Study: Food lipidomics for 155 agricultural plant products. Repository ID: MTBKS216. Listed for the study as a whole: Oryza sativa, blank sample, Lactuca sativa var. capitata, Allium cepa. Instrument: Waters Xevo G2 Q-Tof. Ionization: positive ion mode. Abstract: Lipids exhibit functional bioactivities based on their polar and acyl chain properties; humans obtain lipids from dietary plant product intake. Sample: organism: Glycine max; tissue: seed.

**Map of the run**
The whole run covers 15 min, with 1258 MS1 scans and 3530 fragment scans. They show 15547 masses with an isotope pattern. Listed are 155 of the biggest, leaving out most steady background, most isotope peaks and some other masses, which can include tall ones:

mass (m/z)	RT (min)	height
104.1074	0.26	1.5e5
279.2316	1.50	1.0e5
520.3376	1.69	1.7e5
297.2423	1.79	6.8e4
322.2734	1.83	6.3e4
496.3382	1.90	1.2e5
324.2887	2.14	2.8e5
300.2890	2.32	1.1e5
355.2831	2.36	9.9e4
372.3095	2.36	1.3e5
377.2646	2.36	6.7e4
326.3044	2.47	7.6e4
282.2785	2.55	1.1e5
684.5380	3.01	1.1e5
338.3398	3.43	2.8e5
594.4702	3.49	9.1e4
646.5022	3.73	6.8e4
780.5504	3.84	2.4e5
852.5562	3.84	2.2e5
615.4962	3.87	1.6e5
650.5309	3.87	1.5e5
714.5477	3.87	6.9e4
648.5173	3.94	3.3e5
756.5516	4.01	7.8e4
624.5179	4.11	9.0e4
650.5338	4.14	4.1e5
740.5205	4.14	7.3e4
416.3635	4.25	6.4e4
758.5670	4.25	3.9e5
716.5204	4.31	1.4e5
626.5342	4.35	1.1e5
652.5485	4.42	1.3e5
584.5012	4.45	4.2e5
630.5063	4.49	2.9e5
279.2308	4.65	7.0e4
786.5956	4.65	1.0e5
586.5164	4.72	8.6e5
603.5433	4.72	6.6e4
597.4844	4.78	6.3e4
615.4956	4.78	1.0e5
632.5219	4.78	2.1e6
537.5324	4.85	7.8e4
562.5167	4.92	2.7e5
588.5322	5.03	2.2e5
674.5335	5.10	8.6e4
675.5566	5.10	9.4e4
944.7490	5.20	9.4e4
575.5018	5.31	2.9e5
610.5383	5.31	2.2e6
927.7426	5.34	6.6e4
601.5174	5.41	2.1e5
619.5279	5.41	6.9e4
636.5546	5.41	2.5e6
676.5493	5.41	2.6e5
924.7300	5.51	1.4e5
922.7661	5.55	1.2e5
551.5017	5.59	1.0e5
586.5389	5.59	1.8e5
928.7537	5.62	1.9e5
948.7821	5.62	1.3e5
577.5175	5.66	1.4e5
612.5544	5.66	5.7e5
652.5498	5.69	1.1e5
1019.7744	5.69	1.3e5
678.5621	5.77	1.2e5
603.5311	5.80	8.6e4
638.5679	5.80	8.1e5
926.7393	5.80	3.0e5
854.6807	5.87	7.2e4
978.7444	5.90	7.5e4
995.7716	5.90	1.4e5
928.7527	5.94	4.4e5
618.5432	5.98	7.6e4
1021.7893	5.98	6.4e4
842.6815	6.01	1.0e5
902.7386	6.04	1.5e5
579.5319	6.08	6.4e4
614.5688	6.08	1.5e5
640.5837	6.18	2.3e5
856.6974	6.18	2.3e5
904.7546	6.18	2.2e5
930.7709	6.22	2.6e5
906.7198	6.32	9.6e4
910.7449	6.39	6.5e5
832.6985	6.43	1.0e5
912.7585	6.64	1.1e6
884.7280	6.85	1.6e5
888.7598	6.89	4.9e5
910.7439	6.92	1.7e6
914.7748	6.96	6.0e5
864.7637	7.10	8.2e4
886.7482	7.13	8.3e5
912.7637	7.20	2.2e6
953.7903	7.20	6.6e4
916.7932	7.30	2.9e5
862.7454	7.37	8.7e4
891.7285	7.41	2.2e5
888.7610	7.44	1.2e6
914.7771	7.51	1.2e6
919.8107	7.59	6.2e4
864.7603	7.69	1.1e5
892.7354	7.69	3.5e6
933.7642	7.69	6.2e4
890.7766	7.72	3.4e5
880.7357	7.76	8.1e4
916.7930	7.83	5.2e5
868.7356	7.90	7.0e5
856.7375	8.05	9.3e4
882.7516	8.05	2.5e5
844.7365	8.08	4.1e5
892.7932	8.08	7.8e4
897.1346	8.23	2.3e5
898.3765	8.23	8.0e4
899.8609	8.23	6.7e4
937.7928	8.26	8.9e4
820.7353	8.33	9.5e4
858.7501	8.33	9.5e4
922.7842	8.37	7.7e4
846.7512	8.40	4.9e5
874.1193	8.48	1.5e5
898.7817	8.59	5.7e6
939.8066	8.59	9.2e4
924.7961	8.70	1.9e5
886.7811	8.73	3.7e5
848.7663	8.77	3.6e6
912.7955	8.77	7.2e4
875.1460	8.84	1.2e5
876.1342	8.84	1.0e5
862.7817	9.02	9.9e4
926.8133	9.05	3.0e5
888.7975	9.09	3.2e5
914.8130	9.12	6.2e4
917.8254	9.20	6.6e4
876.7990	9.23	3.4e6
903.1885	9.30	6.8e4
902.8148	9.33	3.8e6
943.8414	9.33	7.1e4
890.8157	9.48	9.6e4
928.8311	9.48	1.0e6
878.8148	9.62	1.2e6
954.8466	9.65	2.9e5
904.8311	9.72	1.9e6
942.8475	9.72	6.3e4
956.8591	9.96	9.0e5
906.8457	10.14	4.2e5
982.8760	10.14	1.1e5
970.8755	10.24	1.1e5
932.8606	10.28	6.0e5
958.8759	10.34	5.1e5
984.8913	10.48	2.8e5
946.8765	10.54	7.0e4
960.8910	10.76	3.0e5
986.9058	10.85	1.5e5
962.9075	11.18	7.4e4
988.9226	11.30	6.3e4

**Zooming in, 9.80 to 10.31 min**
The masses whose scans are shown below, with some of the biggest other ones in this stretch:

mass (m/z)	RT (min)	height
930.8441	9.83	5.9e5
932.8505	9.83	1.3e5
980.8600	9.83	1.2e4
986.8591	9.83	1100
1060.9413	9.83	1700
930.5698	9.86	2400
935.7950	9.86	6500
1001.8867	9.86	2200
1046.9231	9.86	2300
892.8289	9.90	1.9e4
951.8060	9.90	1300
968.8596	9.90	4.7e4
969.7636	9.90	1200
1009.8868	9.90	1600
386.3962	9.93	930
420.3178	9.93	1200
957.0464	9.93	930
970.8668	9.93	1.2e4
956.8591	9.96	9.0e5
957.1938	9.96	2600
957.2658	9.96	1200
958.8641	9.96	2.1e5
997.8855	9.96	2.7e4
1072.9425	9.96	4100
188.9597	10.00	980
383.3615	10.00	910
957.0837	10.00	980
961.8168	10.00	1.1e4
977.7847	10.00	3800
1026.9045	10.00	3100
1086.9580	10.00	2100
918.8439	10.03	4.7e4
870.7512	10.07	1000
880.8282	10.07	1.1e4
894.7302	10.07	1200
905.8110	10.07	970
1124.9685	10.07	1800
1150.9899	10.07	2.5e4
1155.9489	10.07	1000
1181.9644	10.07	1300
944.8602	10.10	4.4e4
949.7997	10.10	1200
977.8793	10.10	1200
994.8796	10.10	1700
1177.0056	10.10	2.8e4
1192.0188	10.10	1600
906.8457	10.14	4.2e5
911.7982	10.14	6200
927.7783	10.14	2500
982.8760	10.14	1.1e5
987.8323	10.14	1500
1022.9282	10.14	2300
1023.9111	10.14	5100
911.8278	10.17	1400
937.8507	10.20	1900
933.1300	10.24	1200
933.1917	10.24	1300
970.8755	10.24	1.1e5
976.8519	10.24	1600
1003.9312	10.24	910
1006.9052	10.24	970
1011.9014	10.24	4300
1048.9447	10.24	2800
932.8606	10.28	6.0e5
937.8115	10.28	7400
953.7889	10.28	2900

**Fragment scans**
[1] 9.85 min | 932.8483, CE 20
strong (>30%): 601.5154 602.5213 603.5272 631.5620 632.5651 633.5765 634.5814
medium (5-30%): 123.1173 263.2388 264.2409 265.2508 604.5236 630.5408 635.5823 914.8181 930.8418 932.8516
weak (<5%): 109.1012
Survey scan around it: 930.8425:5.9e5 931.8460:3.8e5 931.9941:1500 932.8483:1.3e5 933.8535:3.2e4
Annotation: Ion formula probably C59H112NO6+. What was isolated is the M+2 isotope of that ion.

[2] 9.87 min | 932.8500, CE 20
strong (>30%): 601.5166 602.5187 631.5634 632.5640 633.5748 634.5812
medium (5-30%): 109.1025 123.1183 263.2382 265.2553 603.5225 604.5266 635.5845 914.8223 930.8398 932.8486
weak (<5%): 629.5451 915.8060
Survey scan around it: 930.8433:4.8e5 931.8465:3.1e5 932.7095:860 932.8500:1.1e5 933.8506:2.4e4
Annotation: Composition C59H112NO6+; not identified further. What was isolated is the M+2 isotope of that ion.

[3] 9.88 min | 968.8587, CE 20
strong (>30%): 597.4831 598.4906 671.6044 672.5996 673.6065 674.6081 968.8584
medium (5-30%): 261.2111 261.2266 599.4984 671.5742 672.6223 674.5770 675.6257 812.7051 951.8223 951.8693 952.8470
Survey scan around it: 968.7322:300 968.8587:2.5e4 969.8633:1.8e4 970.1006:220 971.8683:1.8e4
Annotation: Composition C62H114NO6+; not identified further. This scan alone may not settle the call.

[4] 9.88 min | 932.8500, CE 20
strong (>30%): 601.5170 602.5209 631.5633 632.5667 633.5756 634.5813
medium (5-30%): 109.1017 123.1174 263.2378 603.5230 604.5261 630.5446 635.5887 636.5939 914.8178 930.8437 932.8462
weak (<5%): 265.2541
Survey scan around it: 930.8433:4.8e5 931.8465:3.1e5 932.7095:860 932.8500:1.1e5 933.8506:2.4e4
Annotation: Composition C59H112NO6+; not identified further. What was isolated is the M+2 isotope of that ion.

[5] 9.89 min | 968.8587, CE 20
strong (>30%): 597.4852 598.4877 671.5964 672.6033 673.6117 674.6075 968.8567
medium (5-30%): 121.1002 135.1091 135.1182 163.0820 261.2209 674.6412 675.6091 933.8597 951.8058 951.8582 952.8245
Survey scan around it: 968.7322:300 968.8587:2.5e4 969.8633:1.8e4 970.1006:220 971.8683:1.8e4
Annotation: Assigned ions: 673.6117 C44H81O4+, 597.4852 C39H65O4+. Precursor ion composition C62H114NO6+; no structure assigned.

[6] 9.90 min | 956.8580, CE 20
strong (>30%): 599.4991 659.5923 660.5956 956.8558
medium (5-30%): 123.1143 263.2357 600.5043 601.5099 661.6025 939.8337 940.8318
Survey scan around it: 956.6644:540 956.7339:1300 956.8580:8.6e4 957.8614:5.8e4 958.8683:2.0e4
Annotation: Mass differences fit NH3 to 939.8337. Composition C61H114NO6+; not identified further.

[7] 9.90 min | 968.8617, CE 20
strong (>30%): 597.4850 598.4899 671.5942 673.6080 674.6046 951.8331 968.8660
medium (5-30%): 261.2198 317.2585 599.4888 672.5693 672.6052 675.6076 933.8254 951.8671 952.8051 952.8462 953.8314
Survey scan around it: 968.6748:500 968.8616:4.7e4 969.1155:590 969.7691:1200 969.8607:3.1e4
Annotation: Composition C62H114NO6+; not identified further.

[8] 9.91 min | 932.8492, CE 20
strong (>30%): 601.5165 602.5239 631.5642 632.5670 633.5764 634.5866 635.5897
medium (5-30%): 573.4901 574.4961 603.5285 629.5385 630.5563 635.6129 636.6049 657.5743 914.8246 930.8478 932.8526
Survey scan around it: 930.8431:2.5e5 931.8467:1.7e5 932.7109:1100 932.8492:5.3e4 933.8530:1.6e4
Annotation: Ion formula probably C59H112NO6+.

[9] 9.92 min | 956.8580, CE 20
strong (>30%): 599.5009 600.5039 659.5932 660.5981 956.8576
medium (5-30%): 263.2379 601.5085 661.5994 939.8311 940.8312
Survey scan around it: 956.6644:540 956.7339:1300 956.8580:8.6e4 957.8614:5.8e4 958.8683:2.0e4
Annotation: Peaks explained: 940.8312 C60H110NO6+, 599.5009 C39H67O4+, 263.2379 C18H31O+. Level 3: TG 58:4 | C61H110O6 | [M+NH4]+.

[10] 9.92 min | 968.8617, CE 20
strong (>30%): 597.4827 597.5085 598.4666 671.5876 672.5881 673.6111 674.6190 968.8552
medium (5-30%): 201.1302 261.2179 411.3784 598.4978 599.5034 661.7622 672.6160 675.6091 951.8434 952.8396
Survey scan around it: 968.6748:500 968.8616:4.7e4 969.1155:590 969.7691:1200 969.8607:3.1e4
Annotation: No confident formula. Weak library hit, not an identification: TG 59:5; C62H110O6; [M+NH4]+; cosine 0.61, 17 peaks.

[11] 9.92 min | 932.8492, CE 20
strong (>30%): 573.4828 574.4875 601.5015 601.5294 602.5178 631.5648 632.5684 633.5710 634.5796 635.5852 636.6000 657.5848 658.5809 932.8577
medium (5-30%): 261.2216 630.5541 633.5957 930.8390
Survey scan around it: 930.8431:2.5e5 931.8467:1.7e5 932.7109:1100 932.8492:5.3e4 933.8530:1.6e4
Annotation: Ion formula probably C59H112NO6+. Class: Glycerolipids. What was isolated is the M+2 isotope of that ion.

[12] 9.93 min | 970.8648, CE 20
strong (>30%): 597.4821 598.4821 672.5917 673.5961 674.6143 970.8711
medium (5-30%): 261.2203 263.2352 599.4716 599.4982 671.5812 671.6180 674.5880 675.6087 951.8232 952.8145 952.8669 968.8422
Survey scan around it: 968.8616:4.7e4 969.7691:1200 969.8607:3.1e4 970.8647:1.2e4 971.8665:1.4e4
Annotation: Composition C62H114NO6+; not identified further. What was isolated is the M+2 isotope of that ion.

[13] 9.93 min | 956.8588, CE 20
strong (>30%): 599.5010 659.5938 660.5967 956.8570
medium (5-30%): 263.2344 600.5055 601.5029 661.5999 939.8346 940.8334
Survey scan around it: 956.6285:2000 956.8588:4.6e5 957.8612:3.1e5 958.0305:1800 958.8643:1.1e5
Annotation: Composition C61H114NO6+; not identified further. Class: Glycerolipids.

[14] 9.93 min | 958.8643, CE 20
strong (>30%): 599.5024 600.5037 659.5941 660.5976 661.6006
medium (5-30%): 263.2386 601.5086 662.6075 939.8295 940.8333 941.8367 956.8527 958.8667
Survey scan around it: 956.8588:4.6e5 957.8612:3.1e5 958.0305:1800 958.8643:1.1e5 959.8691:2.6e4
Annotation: Composition C61H114NO6+; not identified further. What was isolated is the M+2 isotope of that ion.

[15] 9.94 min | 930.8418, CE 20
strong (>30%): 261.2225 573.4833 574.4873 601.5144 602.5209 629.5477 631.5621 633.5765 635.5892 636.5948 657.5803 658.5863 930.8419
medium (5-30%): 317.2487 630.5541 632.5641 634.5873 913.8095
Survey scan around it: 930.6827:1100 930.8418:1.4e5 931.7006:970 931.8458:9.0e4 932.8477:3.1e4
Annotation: Composition C59H112NO6+; not identified further. This scan alone may not settle the call.

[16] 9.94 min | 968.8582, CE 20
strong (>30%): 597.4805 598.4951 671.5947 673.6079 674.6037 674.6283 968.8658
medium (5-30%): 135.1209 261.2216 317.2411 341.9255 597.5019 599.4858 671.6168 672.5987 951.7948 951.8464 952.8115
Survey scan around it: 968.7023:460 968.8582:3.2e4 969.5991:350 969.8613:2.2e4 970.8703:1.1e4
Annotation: Composition C62H114NO6+; not identified further. This scan alone may not settle the call.

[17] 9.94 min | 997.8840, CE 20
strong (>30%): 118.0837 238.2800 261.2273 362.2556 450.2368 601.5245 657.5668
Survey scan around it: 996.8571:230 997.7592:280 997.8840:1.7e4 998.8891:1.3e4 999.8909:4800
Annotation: Composition C63H117N2O6+; not identified further. This ion alone may not settle the call.

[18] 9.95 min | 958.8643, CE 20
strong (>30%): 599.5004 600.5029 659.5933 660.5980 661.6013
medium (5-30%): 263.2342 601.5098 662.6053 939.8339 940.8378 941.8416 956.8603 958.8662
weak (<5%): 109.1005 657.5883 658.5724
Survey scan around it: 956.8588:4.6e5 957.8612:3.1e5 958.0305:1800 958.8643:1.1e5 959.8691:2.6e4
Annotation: Composition C61H114NO6+; not identified further. What was isolated is the M+2 isotope of that ion.

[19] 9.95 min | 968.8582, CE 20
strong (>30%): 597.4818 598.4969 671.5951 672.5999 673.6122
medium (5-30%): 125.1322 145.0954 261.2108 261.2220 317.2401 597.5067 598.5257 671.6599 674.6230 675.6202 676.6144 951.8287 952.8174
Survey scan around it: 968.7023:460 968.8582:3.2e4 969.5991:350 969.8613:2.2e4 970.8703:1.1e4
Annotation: Ion formula probably C62H114NO6+.

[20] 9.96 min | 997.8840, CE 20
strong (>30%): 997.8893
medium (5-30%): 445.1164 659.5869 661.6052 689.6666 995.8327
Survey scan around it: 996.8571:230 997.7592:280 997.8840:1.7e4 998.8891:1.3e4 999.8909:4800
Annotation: Composition C63H117N2O6+; not identified further. This ion alone may not settle the call.

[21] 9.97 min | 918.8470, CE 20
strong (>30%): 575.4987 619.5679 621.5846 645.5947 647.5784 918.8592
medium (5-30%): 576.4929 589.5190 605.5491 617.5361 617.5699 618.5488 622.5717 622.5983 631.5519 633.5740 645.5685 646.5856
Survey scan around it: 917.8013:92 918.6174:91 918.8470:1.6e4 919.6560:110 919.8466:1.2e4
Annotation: Composition C58H112NO6+; not identified further.

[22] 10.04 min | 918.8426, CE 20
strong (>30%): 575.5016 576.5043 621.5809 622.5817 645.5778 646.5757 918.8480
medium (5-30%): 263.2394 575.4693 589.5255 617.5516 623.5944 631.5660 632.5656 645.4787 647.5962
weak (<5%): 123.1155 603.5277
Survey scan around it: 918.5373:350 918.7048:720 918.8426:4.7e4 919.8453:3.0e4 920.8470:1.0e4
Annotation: Composition C58H112NO6+; not identified further. Class: Glycerolipids.

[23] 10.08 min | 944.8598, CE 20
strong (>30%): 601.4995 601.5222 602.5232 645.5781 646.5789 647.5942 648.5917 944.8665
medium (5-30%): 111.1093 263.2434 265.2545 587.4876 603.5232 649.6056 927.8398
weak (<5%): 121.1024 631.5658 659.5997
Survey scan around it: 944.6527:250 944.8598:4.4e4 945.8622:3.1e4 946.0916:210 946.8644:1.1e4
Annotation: Composition C60H114NO6+; not identified further. Class: Glycerolipids.

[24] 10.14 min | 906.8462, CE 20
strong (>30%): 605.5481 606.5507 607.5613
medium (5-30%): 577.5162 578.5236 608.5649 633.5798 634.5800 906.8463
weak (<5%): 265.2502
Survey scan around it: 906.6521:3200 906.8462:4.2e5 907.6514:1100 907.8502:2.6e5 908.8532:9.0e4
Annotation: Composition C57H112NO6+; not identified further.

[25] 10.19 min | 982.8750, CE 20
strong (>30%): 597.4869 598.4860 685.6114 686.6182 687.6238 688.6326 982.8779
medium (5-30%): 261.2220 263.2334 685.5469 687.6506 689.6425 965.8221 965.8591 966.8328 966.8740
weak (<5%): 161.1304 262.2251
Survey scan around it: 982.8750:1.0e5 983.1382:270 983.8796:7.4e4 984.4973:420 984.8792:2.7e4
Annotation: Composition C63H116NO6+; not identified further.

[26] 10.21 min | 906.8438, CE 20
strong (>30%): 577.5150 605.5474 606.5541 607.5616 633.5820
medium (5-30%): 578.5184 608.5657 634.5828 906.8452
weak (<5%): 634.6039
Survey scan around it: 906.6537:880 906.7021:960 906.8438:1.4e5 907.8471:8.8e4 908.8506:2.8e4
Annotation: Fragments: 633.5820 C41H77O4+, 605.5474 C39H73O4+. [M+NH4]+ of TG 54:1, C57H108O6 (rule-based lipid annotation). Sum composition; the individual chains are not resolved.

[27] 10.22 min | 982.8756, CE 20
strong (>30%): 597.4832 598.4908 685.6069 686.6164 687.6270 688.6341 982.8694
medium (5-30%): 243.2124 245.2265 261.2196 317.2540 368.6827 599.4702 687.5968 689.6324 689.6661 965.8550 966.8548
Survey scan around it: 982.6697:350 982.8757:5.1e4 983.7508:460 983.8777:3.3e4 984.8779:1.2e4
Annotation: Fragment formulas: 965.8550 C63H113O6+, 687.6270 C45H83O4+. Lipid: TG 60:5 (C63H112O6, [M+NH4]+).

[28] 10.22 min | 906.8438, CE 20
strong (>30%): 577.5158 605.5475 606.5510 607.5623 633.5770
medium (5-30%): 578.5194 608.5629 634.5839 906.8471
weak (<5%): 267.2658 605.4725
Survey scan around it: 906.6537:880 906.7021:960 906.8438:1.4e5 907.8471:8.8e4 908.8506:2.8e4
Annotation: Assigned product ions: 607.5623 C39H75O4+, 605.5475 C39H73O4+. Composition C57H112NO6+; not identified further. Class: Glycerolipids.

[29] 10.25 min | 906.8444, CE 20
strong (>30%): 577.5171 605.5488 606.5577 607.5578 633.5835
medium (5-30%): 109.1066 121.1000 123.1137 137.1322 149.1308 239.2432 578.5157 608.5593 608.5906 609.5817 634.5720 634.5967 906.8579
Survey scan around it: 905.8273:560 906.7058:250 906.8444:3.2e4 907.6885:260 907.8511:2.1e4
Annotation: Composition C57H112NO6+; not identified further.

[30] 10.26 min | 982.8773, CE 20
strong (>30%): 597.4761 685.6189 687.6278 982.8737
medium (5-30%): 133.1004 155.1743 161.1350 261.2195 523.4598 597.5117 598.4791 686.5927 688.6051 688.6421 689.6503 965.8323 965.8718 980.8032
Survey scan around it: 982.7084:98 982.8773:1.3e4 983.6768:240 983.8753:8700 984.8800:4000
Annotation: Assigned ions: 688.6421 C41H86NO6+, 687.6278 C45H83O4+, 133.1004 C10H13+. Composition C63H116NO6+; not identified further. Class: Glycerolipids.

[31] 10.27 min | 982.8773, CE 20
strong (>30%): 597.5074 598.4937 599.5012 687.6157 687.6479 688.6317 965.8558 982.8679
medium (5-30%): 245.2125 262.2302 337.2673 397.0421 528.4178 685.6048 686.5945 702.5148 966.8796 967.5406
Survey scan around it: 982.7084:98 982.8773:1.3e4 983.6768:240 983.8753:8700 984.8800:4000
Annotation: Fragments: 965.8558 C63H113O6+, 687.6479 C42H87O6+, 599.5012 C39H67O4+, 597.5074 C36H69O6+. Composition C63H116NO6+; not identified further.

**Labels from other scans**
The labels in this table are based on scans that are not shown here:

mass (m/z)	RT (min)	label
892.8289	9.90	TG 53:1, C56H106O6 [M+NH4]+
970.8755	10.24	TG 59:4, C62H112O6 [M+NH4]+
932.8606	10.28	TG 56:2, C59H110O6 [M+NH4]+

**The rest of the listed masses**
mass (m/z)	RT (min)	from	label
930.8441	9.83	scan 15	probably C59H112NO6+
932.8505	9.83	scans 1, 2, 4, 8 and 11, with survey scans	probably an isotope peak of 930.8441
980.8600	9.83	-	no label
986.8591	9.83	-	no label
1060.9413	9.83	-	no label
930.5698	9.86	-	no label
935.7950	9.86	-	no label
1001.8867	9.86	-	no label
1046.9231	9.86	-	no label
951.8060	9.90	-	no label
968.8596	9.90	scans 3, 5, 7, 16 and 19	probably C62H114NO6+
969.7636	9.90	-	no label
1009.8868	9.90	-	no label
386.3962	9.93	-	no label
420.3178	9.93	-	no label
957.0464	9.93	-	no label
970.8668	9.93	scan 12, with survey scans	probably an isotope peak of 968.8596
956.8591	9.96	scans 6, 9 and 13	TG 58:4, C61H110O6 [M+NH4]+
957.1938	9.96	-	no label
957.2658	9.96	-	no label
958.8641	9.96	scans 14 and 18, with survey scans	probably an isotope peak of 956.8591
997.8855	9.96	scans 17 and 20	probably C63H117N2O6+
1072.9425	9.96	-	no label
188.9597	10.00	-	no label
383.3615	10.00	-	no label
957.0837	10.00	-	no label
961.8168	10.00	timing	probably [M+Na]+ of the molecule that gives 956.8591 (TG 58:4)
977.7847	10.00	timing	probably [M+K]+ of the molecule that gives 956.8591 (TG 58:4)
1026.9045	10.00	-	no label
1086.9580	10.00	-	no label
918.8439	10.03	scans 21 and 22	C58H112NO6+
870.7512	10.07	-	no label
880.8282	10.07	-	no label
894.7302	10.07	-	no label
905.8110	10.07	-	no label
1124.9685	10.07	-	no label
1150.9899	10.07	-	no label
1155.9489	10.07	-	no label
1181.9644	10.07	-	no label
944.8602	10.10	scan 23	C60H114NO6+
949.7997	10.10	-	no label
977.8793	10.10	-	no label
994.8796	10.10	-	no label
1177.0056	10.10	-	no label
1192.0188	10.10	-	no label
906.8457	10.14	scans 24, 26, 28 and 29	TG 54:1, C57H108O6 [M+NH4]+
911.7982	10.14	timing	probably [M+Na]+ of the molecule that gives 906.8457 (TG 54:1)
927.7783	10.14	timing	probably [M+K]+ of the molecule that gives 906.8457 (TG 54:1)
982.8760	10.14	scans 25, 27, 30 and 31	TG 60:5, C63H112O6 [M+NH4]+
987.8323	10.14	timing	probably [M+Na]+ of the molecule that gives 982.8760 (TG 60:5)
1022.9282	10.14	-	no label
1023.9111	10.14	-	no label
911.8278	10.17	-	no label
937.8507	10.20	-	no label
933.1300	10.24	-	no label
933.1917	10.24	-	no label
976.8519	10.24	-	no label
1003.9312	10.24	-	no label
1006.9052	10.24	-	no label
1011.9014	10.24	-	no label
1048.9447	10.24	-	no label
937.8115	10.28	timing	probably [M+Na]+ of the molecule that gives 932.8606 (TG 56:2)
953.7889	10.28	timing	probably [M+K]+ of the molecule that gives 932.8606 (TG 56:2)

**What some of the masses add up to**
- At 9.96 min, 3 masses probably come from one molecule, TG 58:4 (C61H110O6): 956.8591 [M+NH4]+, 961.8168 [M+Na]+ and 977.7847 [M+K]+.
- At 10.14 min, 3 masses probably come from one molecule, TG 54:1 (C57H108O6): 906.8457 [M+NH4]+, 911.7982 [M+Na]+ and 927.7783 [M+K]+.
- At 10.14 min, 2 masses probably come from one molecule, TG 60:5 (C63H112O6): 982.8760 [M+NH4]+ and 987.8323 [M+Na]+.
- At 10.28 min, 3 masses probably come from one molecule, TG 56:2 (C59H110O6): 932.8606 [M+NH4]+, 937.8115 [M+Na]+ and 953.7889 [M+K]+.